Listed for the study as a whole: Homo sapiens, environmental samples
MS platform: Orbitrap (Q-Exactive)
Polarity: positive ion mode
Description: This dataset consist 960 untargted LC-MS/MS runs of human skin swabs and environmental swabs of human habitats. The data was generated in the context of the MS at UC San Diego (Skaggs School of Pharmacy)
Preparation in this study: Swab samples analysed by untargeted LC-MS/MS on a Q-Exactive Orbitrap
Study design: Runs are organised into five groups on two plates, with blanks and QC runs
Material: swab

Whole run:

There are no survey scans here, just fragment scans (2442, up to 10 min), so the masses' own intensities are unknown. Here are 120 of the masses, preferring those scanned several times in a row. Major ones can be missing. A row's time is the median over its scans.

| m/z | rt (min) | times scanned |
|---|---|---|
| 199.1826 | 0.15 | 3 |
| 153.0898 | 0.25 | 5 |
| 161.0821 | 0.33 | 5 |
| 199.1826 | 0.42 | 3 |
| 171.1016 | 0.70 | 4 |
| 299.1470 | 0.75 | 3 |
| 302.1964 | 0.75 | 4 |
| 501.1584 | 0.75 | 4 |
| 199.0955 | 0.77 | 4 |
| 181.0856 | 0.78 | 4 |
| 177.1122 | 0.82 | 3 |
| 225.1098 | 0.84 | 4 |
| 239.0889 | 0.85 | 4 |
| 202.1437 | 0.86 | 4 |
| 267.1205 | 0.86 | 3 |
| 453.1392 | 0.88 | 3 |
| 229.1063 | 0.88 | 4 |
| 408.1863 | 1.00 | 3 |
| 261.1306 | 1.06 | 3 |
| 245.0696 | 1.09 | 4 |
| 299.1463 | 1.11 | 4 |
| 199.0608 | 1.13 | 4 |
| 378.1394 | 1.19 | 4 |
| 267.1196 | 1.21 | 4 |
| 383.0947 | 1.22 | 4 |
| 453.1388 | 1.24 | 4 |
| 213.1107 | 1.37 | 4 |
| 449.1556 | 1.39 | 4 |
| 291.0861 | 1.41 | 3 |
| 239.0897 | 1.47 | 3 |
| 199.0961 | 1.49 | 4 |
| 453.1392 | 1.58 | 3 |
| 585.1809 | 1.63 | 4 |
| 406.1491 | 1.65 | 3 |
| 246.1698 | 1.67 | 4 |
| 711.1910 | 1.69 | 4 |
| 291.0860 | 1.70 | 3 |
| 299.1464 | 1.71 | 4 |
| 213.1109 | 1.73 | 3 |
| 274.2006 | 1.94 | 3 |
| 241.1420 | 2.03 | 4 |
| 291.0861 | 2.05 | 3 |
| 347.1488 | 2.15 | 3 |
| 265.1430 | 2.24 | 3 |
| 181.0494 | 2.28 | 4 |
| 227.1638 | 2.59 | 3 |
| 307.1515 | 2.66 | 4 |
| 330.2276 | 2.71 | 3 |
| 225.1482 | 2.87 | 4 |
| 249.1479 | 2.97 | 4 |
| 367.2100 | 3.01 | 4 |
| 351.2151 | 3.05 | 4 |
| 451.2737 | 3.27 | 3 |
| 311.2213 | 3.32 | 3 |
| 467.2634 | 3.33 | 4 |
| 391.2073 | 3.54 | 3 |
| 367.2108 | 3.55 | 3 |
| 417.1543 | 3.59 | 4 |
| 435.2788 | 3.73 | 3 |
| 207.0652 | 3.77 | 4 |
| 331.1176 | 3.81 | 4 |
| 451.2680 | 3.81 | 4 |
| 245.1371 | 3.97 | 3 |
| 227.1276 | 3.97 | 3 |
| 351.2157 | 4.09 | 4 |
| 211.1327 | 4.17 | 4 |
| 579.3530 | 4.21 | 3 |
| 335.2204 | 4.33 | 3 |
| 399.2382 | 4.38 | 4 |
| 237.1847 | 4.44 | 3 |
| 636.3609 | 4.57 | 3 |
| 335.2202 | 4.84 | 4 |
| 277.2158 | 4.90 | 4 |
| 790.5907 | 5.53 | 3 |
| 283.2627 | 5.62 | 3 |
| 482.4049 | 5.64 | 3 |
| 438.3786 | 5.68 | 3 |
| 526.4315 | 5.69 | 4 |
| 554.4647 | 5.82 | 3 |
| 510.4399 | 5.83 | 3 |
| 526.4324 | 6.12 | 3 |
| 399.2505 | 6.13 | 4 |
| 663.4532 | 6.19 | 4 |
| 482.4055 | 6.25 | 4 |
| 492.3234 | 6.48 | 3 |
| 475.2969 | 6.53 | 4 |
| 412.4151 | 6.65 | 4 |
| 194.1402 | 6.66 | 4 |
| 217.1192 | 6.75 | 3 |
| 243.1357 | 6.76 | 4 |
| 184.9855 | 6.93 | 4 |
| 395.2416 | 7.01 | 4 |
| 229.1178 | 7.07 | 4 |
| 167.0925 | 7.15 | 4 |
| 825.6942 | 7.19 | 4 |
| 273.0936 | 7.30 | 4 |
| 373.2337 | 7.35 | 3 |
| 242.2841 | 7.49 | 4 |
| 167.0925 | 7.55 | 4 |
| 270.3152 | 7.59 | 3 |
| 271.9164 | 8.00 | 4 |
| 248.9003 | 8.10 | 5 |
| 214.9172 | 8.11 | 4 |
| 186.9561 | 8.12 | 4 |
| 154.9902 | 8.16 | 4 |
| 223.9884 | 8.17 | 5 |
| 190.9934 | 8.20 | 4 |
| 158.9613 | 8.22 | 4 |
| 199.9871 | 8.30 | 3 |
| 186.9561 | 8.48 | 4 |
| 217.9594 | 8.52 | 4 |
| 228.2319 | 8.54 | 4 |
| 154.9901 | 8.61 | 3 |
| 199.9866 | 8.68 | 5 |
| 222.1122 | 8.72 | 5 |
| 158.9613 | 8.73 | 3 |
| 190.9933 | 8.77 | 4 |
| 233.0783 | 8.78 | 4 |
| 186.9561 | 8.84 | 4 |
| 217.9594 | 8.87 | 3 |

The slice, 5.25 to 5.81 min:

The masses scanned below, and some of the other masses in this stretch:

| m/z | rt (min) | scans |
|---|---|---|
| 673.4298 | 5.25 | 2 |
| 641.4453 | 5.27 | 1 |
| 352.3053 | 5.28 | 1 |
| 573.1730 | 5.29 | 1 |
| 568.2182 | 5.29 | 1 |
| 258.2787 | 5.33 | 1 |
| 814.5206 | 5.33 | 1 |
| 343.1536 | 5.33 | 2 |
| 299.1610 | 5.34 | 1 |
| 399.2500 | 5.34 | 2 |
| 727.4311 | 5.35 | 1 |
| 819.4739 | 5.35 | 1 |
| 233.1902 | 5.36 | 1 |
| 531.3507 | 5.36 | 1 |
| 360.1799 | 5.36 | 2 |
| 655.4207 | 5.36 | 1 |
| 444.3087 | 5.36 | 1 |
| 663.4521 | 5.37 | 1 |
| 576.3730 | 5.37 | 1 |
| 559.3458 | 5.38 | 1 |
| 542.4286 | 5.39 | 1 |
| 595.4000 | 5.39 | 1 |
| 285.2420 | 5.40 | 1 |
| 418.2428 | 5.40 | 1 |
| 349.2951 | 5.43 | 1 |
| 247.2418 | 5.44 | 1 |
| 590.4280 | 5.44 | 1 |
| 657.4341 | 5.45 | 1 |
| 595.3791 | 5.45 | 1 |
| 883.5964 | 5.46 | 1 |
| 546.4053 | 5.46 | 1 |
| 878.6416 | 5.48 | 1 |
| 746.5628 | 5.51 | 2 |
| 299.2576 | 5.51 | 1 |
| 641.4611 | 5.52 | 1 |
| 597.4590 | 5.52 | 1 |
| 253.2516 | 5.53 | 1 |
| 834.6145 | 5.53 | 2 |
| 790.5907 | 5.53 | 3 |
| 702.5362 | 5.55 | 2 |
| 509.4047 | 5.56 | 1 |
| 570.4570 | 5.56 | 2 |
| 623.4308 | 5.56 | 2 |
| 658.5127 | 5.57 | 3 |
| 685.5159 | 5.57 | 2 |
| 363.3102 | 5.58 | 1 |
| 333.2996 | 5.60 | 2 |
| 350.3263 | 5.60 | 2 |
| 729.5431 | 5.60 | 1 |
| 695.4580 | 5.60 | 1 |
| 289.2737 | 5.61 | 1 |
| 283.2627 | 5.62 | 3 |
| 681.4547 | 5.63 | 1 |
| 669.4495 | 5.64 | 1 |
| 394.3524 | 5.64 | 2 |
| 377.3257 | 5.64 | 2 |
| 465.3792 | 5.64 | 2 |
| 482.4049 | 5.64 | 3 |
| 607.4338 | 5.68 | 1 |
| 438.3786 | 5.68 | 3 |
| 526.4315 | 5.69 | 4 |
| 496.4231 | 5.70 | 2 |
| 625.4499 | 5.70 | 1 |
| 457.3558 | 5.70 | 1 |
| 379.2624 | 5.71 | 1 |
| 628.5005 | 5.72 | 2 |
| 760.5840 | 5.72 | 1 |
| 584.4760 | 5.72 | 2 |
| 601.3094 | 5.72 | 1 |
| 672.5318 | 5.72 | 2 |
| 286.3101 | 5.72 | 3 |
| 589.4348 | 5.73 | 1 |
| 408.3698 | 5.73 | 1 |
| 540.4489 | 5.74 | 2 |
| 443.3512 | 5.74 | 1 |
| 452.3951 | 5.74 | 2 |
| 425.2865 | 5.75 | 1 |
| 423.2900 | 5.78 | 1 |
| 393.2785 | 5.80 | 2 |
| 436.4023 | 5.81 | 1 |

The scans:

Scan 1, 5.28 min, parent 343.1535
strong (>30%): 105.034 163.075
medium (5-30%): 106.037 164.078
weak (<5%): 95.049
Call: Tentatively Di(propylene glycol) dibenzoate, CC(COCC(C)OC(=O)c1ccccc1)OC(=O)c1ccccc1 (C20H22O5, [M+H]+). (p = 0.61). Likely class: Benzene and substituted derivatives.
Fragment ions: 105.034 C7H5O+; 163.075 C10H11O2+
Candidates for C20H22O5 [M+H]+, with the chance of each: 61% Di(propylene glycol) dibenzoate, CC(COCC(C)OC(=O)c1ccccc1)OC(=O)c1ccccc1; 11% 2-(2-benzoyloxypropoxy)propyl benzoate, CC(COC(=O)c1ccccc1)OCC(C)OC(=O)c1ccccc1; 10% 3-(3-benzoyloxypropoxy)propyl benzoate, O=C(OCCCOCCCOC(=O)c1ccccc1)c1ccccc1; 9% 2-(1-benzoyloxypropan-2-yloxy)propyl benzoate, CC(COC(=O)c1ccccc1)OC(C)COC(=O)c1ccccc1; 9% other

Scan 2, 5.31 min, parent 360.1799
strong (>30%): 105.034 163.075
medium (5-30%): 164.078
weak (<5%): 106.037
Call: Elutes with scan 1, and together they fit one molecule, C20H22O5, as [M+H]+ there and [M+NH4]+ here. Tentatively Di(propylene glycol) dibenzoate, CC(COCC(C)OC(=O)c1ccccc1)OC(=O)c1ccccc1 (C20H22O5, [M+NH4]+). (p = 0.63). Likely class: Benzene and substituted derivatives.
Fragment ions: 105.034 C7H5O+; 163.075 C10H11O2+
Candidates for C20H22O5 [M+NH4]+, with the chance of each: 63% Di(propylene glycol) dibenzoate, CC(COCC(C)OC(=O)c1ccccc1)OC(=O)c1ccccc1; 14% 2-(2-benzoyloxypropoxy)propyl benzoate, CC(COC(=O)c1ccccc1)OCC(C)OC(=O)c1ccccc1; 6% 2-(1-benzoyloxypropan-2-yloxy)propyl benzoate, CC(COC(=O)c1ccccc1)OC(C)COC(=O)c1ccccc1; 4% 3-(3-benzoyloxypropoxy)propyl benzoate, O=C(OCCCOCCCOC(=O)c1ccccc1)c1ccccc1; 13% other

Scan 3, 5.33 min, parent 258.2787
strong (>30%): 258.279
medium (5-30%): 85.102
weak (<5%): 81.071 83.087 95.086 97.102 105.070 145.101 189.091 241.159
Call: Composition C16H36NO+; not identified further. A better scan would help confirm this.

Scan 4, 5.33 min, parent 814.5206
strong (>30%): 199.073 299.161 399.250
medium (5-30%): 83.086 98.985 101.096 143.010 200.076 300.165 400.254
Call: Likely Tri(butoxyethyl)phosphate, CCCCOCCOP(=O)(OCCOCCCC)OCCOCCCC (C18H39O7P, [2M+NH4]+). (p = 0.85). Likely class: Organic phosphoric acids and derivatives. Another ion of the same compound would help confirm this.
Fragment ions: 83.086 C6H11+; 98.985 H4O4P+; 101.096 C6H13O+ (*CCOCCCC); 143.010 C2H8O5P+; 199.073 C6H16O5P+; 299.161 C12H28O6P+ (*OP(=O)(OCCOCCCC)OCCOCCCC); 399.250 C18H40O7P+

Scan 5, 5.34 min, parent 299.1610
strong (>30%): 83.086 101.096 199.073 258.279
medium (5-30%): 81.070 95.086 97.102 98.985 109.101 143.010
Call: Likely Bis(2-butoxyethyl) hydrogen phosphate, CCCCOCCOP(=O)(O)OCCOCCCC or a close isomer (C12H27O6P, [M+H]+). (p = 0.75). Likely class: Organic phosphoric acids and derivatives. A better scan would help confirm this.
Fragment ions: 81.070 C6H9+; 83.086 C6H11+; 95.086 C7H11+; 97.102 C7H13+; 98.985 H4O4P+; 101.096 C6H13O+; 109.101 C8H13+; 143.010 C2H8O5P+; 199.073 C6H16O5P+
Candidates for C12H27O6P [M+H]+, with the chance of each: 28% Bis(2-butoxyethyl) hydrogen phosphate, CCCCOCCOP(=O)(O)OCCOCCCC; 72% other

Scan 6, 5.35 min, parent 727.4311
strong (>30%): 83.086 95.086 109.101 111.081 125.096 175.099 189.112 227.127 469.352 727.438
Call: By mass alone: 111.081 C7H11O+, 109.101 C8H13+, 95.086 C7H11+, 83.086 C6H11+. No confident formula. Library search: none.

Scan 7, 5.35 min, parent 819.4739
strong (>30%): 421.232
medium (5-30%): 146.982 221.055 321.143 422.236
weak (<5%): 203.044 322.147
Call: Comes out with scan 4, and the two masses fit one molecule, C18H39O7P, as [2M+NH4]+ there and [2M+Na]+ here. So this ion is probably C36H78NaO14P2+.
Fragment ions: 221.055 C6H15NaO5P+; 321.143 C12H27NaO6P+; 421.232 C18H39NaO7P+

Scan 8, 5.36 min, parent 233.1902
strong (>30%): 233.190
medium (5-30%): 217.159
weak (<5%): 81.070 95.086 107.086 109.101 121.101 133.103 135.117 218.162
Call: Best ion formula, uncertain: C16H25O+. (p = 0.89).
Fragment ions: 81.070 C6H9+; 95.086 C7H11+; 107.086 C8H11+; 109.101 C8H13+; 135.117 C10H15+ (C6H10O lost); 217.159 C15H21O+ (CH4 lost); 233.190 C16H25O+ precursor

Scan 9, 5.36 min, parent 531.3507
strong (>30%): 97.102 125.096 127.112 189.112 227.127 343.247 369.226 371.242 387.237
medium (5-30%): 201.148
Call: Best ion formula, uncertain: C28H51O9+.
Fragment ions: 97.102 C7H13+; 127.112 C8H15O+; 189.112 C9H17O4+; 201.148 C11H21O3+; 227.127 C12H19O4+; 343.247 C19H35O5+; 369.226 C20H33O6+; 371.242 C20H35O6+; 387.237 C20H35O7+

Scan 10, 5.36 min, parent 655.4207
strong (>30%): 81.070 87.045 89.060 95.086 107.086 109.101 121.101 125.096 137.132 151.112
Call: Candidate ion formulas, none certain: C39H59O8+, score 0.52. The first would be C39H58O8 as [M+H]+. Under C39H59O8+: assigned product ions: 151.112 C10H15O+, 137.132 C10H17+, 109.101 C8H13+, 107.086 C8H11+, 95.086 C7H11+, 87.045 C4H7O2+, 81.070 C6H9+. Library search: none.

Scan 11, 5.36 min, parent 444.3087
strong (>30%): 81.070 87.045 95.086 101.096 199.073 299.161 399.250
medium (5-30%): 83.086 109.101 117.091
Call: Likely formula C20H43O7P ([M+NH4]+, ion C20H47NO7P+). A better scan would help confirm this. (p = 0.79).
Fragment ions: 81.070 C6H9+; 83.086 C6H11+; 87.045 C4H7O2+; 95.086 C7H11+; 101.096 C6H13O+; 109.101 C8H13+; 117.091 C6H13O2+; 199.073 C6H16O5P+; 299.161 C12H28O6P+; 399.250 C18H40O7P+ (C2H7N lost)

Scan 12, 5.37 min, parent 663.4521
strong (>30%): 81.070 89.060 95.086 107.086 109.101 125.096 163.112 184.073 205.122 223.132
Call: By mass alone: 163.112 C11H15O+, 109.101 C8H13+, 107.086 C8H11+, 95.086 C7H11+, 89.060 C4H9O2+, 81.070 C6H9+. Often a marker: 89.060 (polyethylene glycol unit); isomers are possible. No confident formula. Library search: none.

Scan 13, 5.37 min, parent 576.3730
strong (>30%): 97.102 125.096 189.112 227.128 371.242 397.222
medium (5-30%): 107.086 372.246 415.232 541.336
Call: Best ion formula, uncertain: C29H54NO10+.
Fragment ions: 97.102 C7H13+; 107.086 C8H11+; 189.112 C9H17O4+; 227.128 C12H19O4+; 371.242 C20H35O6+; 415.232 C21H35O8+; 541.336 C29H49O9+ (H2O + NH3 lost)

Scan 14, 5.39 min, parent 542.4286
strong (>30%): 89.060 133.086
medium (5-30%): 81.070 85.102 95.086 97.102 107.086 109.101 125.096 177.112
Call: Likely formula C27H56O9 ([M+NH4]+, ion C27H60NO9+). (p = 0.96). Likely class: Organooxygen compounds.
Fragment ions: 81.070 C6H9+; 85.102 C6H13+; 89.060 C4H9O2+; 95.086 C7H11+; 97.102 C7H13+; 107.086 C8H11+; 109.101 C8H13+; 177.112 C8H17O4+
Candidates for C27H56O9 [M+NH4]+, with the chance of each: 52% CCCCCCCCCCCOCCOCCOCCOCCOCCOCCOCCOCCO; 48% other

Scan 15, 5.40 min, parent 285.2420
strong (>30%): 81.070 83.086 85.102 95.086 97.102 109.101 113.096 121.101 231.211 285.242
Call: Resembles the [M+H]+ spectrum of FA 18:2;O (m/z 297.2424); the precursor differs by -C. (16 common, 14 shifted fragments) So [M+H]+ of C17H32O3. The formula is firmer than the structure.
Fragment ions: 81.070 C6H9+; 83.086 C6H11+; 85.102 C6H13+; 95.086 C7H11+; 97.102 C7H13+; 109.101 C8H13+; 113.096 C7H13O+; 231.211 C17H27+ (3 H2O lost); 285.242 C17H33O3+ precursor

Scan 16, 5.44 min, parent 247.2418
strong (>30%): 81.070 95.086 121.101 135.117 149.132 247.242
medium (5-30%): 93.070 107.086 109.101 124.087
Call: Composition C18H31+; not identified further. (p = 1.00).
Fragment ions: 81.070 C6H9+; 93.070 C7H9+; 95.086 C7H11+; 107.086 C8H11+; 109.101 C8H13+; 135.117 C10H15+; 149.132 C11H17+ (C7H14 lost); 247.242 C18H31+ precursor

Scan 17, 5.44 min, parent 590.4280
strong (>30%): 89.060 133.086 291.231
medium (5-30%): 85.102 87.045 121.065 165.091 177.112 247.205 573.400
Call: Level 3: related to the [M+NH4]+ ion of Nonoxynol-9, CCCCCCCCCc1ccc(OCCOCCOCCOCCOCCOCCOCCOCCOCCO)cc1, with -C2H4O (-44.0262 Da). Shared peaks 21, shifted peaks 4. Likely C31H56O9, observed as [M+NH4]+. The formula is firmer than the structure.
Fragment ions: 85.102 C6H13+; 87.045 C4H7O2+; 121.065 C8H9O+; 165.091 C10H13O2+; 247.205 C17H27O+; 291.231 C19H31O2+; 573.400 C31H57O9+ (NH3 lost)

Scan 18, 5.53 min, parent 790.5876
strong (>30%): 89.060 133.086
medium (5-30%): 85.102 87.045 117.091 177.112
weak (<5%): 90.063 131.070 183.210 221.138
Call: Likely formula C39H80O14 ([M+NH4]+, ion C39H84NO14+). (p = 0.90). Likely class: Organooxygen compounds.
Fragment ions: 85.102 C6H13+; 87.045 C4H7O2+; 89.060 C4H9O2+; 117.091 C6H13O2+; 131.070 C6H11O3+; 177.112 C8H17O4+; 221.138 C10H21O5+
Candidates for C39H80O14 [M+NH4]+, with the chance of each: 37% CCCCCCCCCCCCCOCCOCCOCCOCCOCCOCCOCCOCCOCCOCCOCCOCCOCCO; 6% CC(C)CCCCCCCCCCOCCOCCOCCOCCOCCOCCOCCOCCOCCOCCOCCOCCOCCO; 57% other

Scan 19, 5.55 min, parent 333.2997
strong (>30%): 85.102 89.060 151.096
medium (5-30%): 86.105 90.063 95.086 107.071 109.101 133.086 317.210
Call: Composition C19H41O4+; not identified further. (p = 1.00). Likely class: Organooxygen compounds.
Fragment ions: 85.102 C6H13+; 95.086 C7H11+; 107.071 C4H11O3+; 109.101 C8H13+; 151.096 C6H15O4+

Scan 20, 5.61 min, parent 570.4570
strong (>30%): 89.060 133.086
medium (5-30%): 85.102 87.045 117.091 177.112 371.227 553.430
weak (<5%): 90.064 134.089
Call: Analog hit: Polidocanol | CCCCCCCCCCCCOCCOCCOCCOCCOCCOCCOCCOCCOCCO | [M+NH4]+ | delta -30.0106 | -CH2O. (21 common, 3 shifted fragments) So [M+NH4]+ of C29H60O9. Treat the relationship as a lead only.
Fragment ions: 85.102 C6H13+; 87.045 C4H7O2+; 89.060 C4H9O2+; 117.091 C6H13O2+; 177.112 C8H17O4+; 371.227 C16H35O9+; 553.430 C29H61O9+ (NH3 lost)

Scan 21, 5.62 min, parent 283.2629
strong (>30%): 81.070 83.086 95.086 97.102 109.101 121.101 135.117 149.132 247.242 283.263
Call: C18H34O2, [M+H]+: FA 18:1 or an isomer (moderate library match). Compound class: fatty acid.
Fragment ions: 81.070 C6H9+; 83.086 C6H11+; 95.086 C7H11+; 97.102 C7H13+; 109.101 C8H13+; 135.117 C10H15+; 149.132 C11H17+; 247.242 C18H31+ (2 H2O lost); 283.263 C18H35O2+ precursor

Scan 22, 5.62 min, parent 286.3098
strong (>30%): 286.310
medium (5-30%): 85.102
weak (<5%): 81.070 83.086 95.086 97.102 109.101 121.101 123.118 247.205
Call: Composition C18H40NO+; not identified further. (p = 0.99).
Fragment ions: 81.070 C6H9+; 83.086 C6H11+; 85.102 C6H13+; 95.086 C7H11+; 97.102 C7H13+; 109.101 C8H13+; 286.310 C18H40NO+ precursor

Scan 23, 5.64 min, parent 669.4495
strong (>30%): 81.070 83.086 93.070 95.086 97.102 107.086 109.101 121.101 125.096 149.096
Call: By mass alone: 109.101 C8H13+, 107.086 C8H11+, 97.102 C7H13+, 95.086 C7H11+, 93.070 C7H9+, 83.086 C6H11+, 81.070 C6H9+. No confident formula. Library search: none.

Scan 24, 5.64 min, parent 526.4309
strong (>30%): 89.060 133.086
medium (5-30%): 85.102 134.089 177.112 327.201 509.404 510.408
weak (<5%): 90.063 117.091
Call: Likely formula C27H56O8 ([M+NH4]+, ion C27H60NO8+). (p = 0.96). Likely class: Organooxygen compounds.
Fragment ions: 85.102 C6H13+; 117.091 C6H13O2+; 327.201 C14H31O8+; 509.404 C27H57O8+ (NH3 lost)
Candidates for C27H56O8 [M+NH4]+, with the chance of each: 19% CCCCCCCCCCCCCOCCOCCOCCOCCOCCOCCOCCO; 10% CCCCCCCCCCCC(C)OCCOCCOCCOCCOCCOCCOCCO (in silico); 71% other

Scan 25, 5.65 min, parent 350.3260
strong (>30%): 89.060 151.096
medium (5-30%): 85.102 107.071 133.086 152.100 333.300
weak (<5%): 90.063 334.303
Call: [M+NH4]+ of C19H40O4; a weak lead is 2-[2-(2-tridecoxyethoxy)ethoxy]ethanol, CCCCCCCCCCCCCOCCOCCOCCO or something close to it. (p = 0.56). Likely class: Organooxygen compounds.
Fragment ions: 85.102 C6H13+; 107.071 C4H11O3+; 151.096 C6H15O4+; 333.300 C19H41O4+ (NH3 lost)

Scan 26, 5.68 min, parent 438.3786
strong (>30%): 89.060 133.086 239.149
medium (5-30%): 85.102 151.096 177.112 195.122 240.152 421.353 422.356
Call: Likely formula C23H48O6 ([M+NH4]+, ion C23H52NO6+). (p = 0.99). Likely class: Organooxygen compounds.
Fragment ions: 85.102 C6H13+; 151.096 C6H15O4+; 195.122 C8H19O5+; 239.149 C10H23O6+; 421.353 C23H49O6+ (NH3 lost)

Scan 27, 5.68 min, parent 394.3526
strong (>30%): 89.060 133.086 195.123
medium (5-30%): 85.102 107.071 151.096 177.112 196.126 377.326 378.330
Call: Likely formula C21H44O5 ([M+NH4]+, ion C21H48NO5+). (p = 0.96). Likely class: Organooxygen compounds.
Fragment ions: 85.102 C6H13+; 107.071 C4H11O3+; 151.096 C6H15O4+; 195.123 C8H19O5+; 377.326 C21H45O5+ (NH3 lost)

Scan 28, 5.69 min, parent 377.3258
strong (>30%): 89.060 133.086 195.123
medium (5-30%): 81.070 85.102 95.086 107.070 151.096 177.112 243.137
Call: Comes out with scan 27, and the two masses fit one molecule, C21H44O5, as [M+NH4]+ there and [M+H]+ here. So this ion is probably C21H45O5+.
Fragment ions: 81.070 C6H9+; 85.102 C6H13+; 95.086 C7H11+; 107.070 C4H11O3+; 151.096 C6H15O4+; 195.123 C8H19O5+
Candidates for C21H44O5 [M+H]+, with the chance of each: 43% 2-[2-[2-(2-tridecoxyethoxy)ethoxy]ethoxy]ethanol, CCCCCCCCCCCCCOCCOCCOCCOCCO; 5% 2-[2-[2-[2-(11-methyldodecoxy)ethoxy]ethoxy]ethoxy]ethanol, CC(C)CCCCCCCCCCOCCOCCOCCOCCO; 52% other

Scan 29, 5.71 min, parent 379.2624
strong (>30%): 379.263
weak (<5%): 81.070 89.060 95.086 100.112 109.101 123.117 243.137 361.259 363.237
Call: By mass alone: 123.117 C9H15+, 109.101 C8H13+, 100.112 C6H14N+, 95.086 C7H11+, 89.060 C4H9O2+, 81.070 C6H9+. Often a marker: 89.060 (polyethylene glycol unit); isomers are possible. No confident formula. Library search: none.

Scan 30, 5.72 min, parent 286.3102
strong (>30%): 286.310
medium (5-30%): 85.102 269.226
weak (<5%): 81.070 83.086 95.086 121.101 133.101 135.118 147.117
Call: Best ion formula, uncertain: C18H40NO+. (p = 0.63).
Fragment ions: 81.070 C6H9+; 83.086 C6H11+; 85.102 C6H13+; 95.086 C7H11+; 286.310 C18H40NO+ precursor

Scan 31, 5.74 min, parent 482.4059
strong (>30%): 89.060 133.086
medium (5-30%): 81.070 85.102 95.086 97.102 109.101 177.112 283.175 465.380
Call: Likely formula C25H52O7 ([M+NH4]+, ion C25H56NO7+). (p = 0.97). Likely class: Organooxygen compounds.
Fragment ions: 81.070 C6H9+; 85.102 C6H13+; 95.086 C7H11+; 97.102 C7H13+; 109.101 C8H13+; 283.175 C12H27O7+; 465.380 C25H53O7+ (NH3 lost)

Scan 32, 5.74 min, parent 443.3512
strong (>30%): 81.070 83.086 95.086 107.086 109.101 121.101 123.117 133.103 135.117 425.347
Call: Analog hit: cholestan-6-oxo-3,5-diol (LMST01010126) | CC(C)CCCC(C)C1CCC2C3CC(=O)C4(O)CC(O)CCC4(C)C3CCC12C | [M+H-H2O]+ | delta +42.0106 | +C2H2O. 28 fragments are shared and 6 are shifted. That gives C29H47O3+. The link is tentative.
Fragment ions: 81.070 C6H9+; 83.086 C6H11+; 95.086 C7H11+; 107.086 C8H11+; 109.101 C8H13+; 123.117 C9H15+; 135.117 C10H15+

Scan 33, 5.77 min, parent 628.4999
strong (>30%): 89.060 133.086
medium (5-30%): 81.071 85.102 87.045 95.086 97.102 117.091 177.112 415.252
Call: Likely formula C32H66O10 ([M+NH4]+, ion C32H70NO10+). (p = 0.92). Likely class: Organooxygen compounds.
Fragment ions: 81.071 C6H9+; 85.102 C6H13+; 87.045 C4H7O2+; 89.060 C4H9O2+; 95.086 C7H11+; 97.102 C7H13+; 117.091 C6H13O2+; 177.112 C8H17O4+; 415.252 C18H39O10+
Candidates for C32H66O10 [M+NH4]+, with the chance of each: 50% CCCCCCCCCCCCCCOCCOCCOCCOCCOCCOCCOCCOCCOCCO; 50% other

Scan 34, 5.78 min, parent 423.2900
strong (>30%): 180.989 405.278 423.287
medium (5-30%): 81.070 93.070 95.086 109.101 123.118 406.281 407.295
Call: By mass alone: 109.101 C8H13+, 95.086 C7H11+, 93.070 C7H9+, 81.070 C6H9+. No confident formula. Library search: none.

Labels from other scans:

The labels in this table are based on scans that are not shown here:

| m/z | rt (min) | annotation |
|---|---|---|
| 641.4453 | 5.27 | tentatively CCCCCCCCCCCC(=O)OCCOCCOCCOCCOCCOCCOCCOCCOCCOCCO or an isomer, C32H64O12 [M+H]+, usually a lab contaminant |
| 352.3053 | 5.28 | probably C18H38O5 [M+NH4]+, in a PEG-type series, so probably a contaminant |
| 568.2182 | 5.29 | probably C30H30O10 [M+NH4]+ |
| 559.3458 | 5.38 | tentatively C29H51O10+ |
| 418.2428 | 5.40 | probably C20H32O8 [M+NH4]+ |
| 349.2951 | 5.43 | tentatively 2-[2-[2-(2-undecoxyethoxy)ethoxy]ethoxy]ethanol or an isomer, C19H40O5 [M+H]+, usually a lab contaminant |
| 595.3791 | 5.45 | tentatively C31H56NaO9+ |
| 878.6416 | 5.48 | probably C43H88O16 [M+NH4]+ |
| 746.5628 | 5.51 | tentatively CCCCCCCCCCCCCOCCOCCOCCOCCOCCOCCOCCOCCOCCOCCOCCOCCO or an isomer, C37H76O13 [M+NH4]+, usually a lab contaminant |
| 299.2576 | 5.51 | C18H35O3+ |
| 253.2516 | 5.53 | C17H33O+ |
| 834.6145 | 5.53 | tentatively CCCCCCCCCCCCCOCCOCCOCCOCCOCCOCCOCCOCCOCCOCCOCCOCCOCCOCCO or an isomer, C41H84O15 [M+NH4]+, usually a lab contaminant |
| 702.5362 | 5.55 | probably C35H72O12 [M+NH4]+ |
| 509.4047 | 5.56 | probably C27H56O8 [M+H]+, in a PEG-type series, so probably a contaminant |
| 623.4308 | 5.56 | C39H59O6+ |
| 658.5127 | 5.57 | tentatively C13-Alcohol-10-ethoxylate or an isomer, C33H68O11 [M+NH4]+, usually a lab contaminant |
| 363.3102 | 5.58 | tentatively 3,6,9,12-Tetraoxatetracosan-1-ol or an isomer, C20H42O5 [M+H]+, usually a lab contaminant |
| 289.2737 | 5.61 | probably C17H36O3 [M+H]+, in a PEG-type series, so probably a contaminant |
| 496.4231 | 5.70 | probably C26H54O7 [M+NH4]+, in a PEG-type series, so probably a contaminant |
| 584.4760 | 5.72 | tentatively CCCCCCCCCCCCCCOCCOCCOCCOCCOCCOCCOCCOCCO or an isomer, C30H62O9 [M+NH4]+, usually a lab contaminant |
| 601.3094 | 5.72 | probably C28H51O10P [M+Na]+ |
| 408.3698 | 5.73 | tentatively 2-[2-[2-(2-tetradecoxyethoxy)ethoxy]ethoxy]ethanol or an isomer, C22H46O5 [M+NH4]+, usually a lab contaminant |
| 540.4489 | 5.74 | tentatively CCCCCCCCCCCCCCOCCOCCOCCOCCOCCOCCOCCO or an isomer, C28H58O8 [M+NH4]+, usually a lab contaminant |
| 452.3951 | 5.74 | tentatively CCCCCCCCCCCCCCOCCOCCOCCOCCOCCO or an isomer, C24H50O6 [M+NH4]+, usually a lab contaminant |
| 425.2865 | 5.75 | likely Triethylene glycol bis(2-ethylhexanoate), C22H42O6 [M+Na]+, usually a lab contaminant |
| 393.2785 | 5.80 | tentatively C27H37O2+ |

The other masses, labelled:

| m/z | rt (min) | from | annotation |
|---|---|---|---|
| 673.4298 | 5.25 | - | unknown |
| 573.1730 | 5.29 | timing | probably [M+Na]+ of the molecule that gives 568.2182 (C30H30O10) |
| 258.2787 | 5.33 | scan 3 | probably C16H36NO+ |
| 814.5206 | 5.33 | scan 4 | likely Tri(butoxyethyl)phosphate, C18H39O7P [2M+NH4]+, usually a lab contaminant |
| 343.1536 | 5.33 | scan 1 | tentatively Di(propylene glycol) dibenzoate, C20H22O5 [M+H]+, usually a lab contaminant |
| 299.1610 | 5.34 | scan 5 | likely Bis(2-butoxyethyl) hydrogen phosphate or an isomer, C12H27O6P [M+H]+, usually a lab contaminant |
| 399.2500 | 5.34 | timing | probably [M+H]+ of the molecule that gives 814.5206 (likely Tri(butoxyethyl)phosphate), usually a lab contaminant |
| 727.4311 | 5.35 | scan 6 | unknown |
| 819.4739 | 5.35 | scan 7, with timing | probably [2M+Na]+ of the molecule that gives 814.5206 (likely Tri(butoxyethyl)phosphate), usually a lab contaminant |
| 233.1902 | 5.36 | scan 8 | tentatively C16H25O+ |
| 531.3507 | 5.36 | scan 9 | tentatively C28H51O9+ |
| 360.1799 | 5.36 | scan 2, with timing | probably [M+NH4]+ of the molecule that gives 343.1536 (tentatively Di(propylene glycol) dibenzoate), usually a lab contaminant |
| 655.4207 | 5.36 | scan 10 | unknown |
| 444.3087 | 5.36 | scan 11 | probably C20H43O7P [M+NH4]+ |
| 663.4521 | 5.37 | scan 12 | unknown |
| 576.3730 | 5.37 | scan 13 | tentatively C29H54NO10+ |
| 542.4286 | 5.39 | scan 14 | probably C27H56O9 [M+NH4]+ |
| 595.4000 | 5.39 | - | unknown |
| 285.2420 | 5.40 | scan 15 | probably C17H32O3 [M+H]+ |
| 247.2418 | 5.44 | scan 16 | C18H31+ |
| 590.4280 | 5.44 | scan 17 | probably C31H56O9 [M+NH4]+ |
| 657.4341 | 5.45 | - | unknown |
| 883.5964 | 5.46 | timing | probably [M+Na]+ of the molecule that gives 878.6416 (C43H88O16) |
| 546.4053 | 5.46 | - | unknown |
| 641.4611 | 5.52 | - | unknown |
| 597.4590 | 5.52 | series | likely a PEG-type polymer or detergent, in a series with steps of C2H4O |
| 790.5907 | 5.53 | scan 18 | probably C39H80O14 [M+NH4]+ |
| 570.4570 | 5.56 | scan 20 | probably C29H60O9 [M+NH4]+, in a PEG-type series, so probably a contaminant |
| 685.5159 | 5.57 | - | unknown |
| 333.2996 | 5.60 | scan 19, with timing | probably [M+H]+ of the molecule that gives 350.3263 (tentatively 2-[2-(2-tridecoxyethoxy)ethoxy]ethanol or an isomer), usually a lab contaminant |
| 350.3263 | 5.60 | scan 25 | tentatively 2-[2-(2-tridecoxyethoxy)ethoxy]ethanol or an isomer, C19H40O4 [M+NH4]+, usually a lab contaminant |
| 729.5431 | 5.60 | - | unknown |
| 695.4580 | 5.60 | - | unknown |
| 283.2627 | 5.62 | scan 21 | tentatively FA 18:1 or an isomer, C18H34O2 [M+H]+ |
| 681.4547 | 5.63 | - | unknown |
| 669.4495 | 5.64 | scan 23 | unknown |
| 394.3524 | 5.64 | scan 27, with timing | probably [M+NH4]+ of the molecule that gives 377.3257 (C21H44O5), in a PEG-type series, so probably a contaminant |
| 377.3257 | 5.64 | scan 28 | probably C21H44O5 [M+H]+, in a PEG-type series, so probably a contaminant |
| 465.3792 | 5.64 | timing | probably [M+H]+ of the molecule that gives 482.4049 (C25H52O7), in a PEG-type series, so probably a contaminant |
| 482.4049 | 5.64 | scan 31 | probably C25H52O7 [M+NH4]+, in a PEG-type series, so probably a contaminant |
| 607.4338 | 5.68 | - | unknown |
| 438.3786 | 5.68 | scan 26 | probably C23H48O6 [M+NH4]+, in a PEG-type series, so probably a contaminant |
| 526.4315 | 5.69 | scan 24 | probably C27H56O8 [M+NH4]+, in a PEG-type series, so probably a contaminant |
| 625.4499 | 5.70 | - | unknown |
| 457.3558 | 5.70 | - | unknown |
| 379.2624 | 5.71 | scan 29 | unknown |
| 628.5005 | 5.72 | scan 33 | probably C32H66O10 [M+NH4]+, in a PEG-type series, so probably a contaminant |
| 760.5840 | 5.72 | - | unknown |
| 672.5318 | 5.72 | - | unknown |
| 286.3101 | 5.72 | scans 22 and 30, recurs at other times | C18H40NO+ (perhaps background, or a peak's tail) |
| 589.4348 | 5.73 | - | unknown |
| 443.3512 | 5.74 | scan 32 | C29H47O3+ |
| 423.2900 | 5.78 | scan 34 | unknown |
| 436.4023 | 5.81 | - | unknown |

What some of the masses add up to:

- At 5.29 min, 2 masses probably come from one molecule, C30H30O10: 568.2182 [M+NH4]+ and 573.1730 [M+Na]+.
- At 5.33 min, 3 masses probably come from one molecule, likely Tri(butoxyethyl)phosphate (C18H39O7P), usually a lab contaminant: 814.5206 [2M+NH4]+, 399.2500 [M+H]+ and 819.4739 [2M+Na]+.
- At 5.33 min, 2 masses probably come from one molecule, tentatively Di(propylene glycol) dibenzoate (C20H22O5), usually a lab contaminant: 343.1536 [M+H]+ and 360.1799 [M+NH4]+.
- At 5.48 min, 2 masses probably come from one molecule, C43H88O16: 878.6416 [M+NH4]+ and 883.5964 [M+Na]+.
- At 5.60 min, 2 masses probably come from one molecule, tentatively 2-[2-(2-tridecoxyethoxy)ethoxy]ethanol or an isomer (C19H40O4), usually a lab contaminant: 350.3263 [M+NH4]+ and 333.2996 [M+H]+.
- At 5.64 min, 2 masses probably come from one molecule, C21H44O5, in a PEG-type series, so probably a contaminant: 377.3257 [M+H]+ and 394.3524 [M+NH4]+.
- At 5.64 min, 2 masses probably come from one molecule, C25H52O7, in a PEG-type series, so probably a contaminant: 482.4049 [M+NH4]+ and 465.3792 [M+H]+.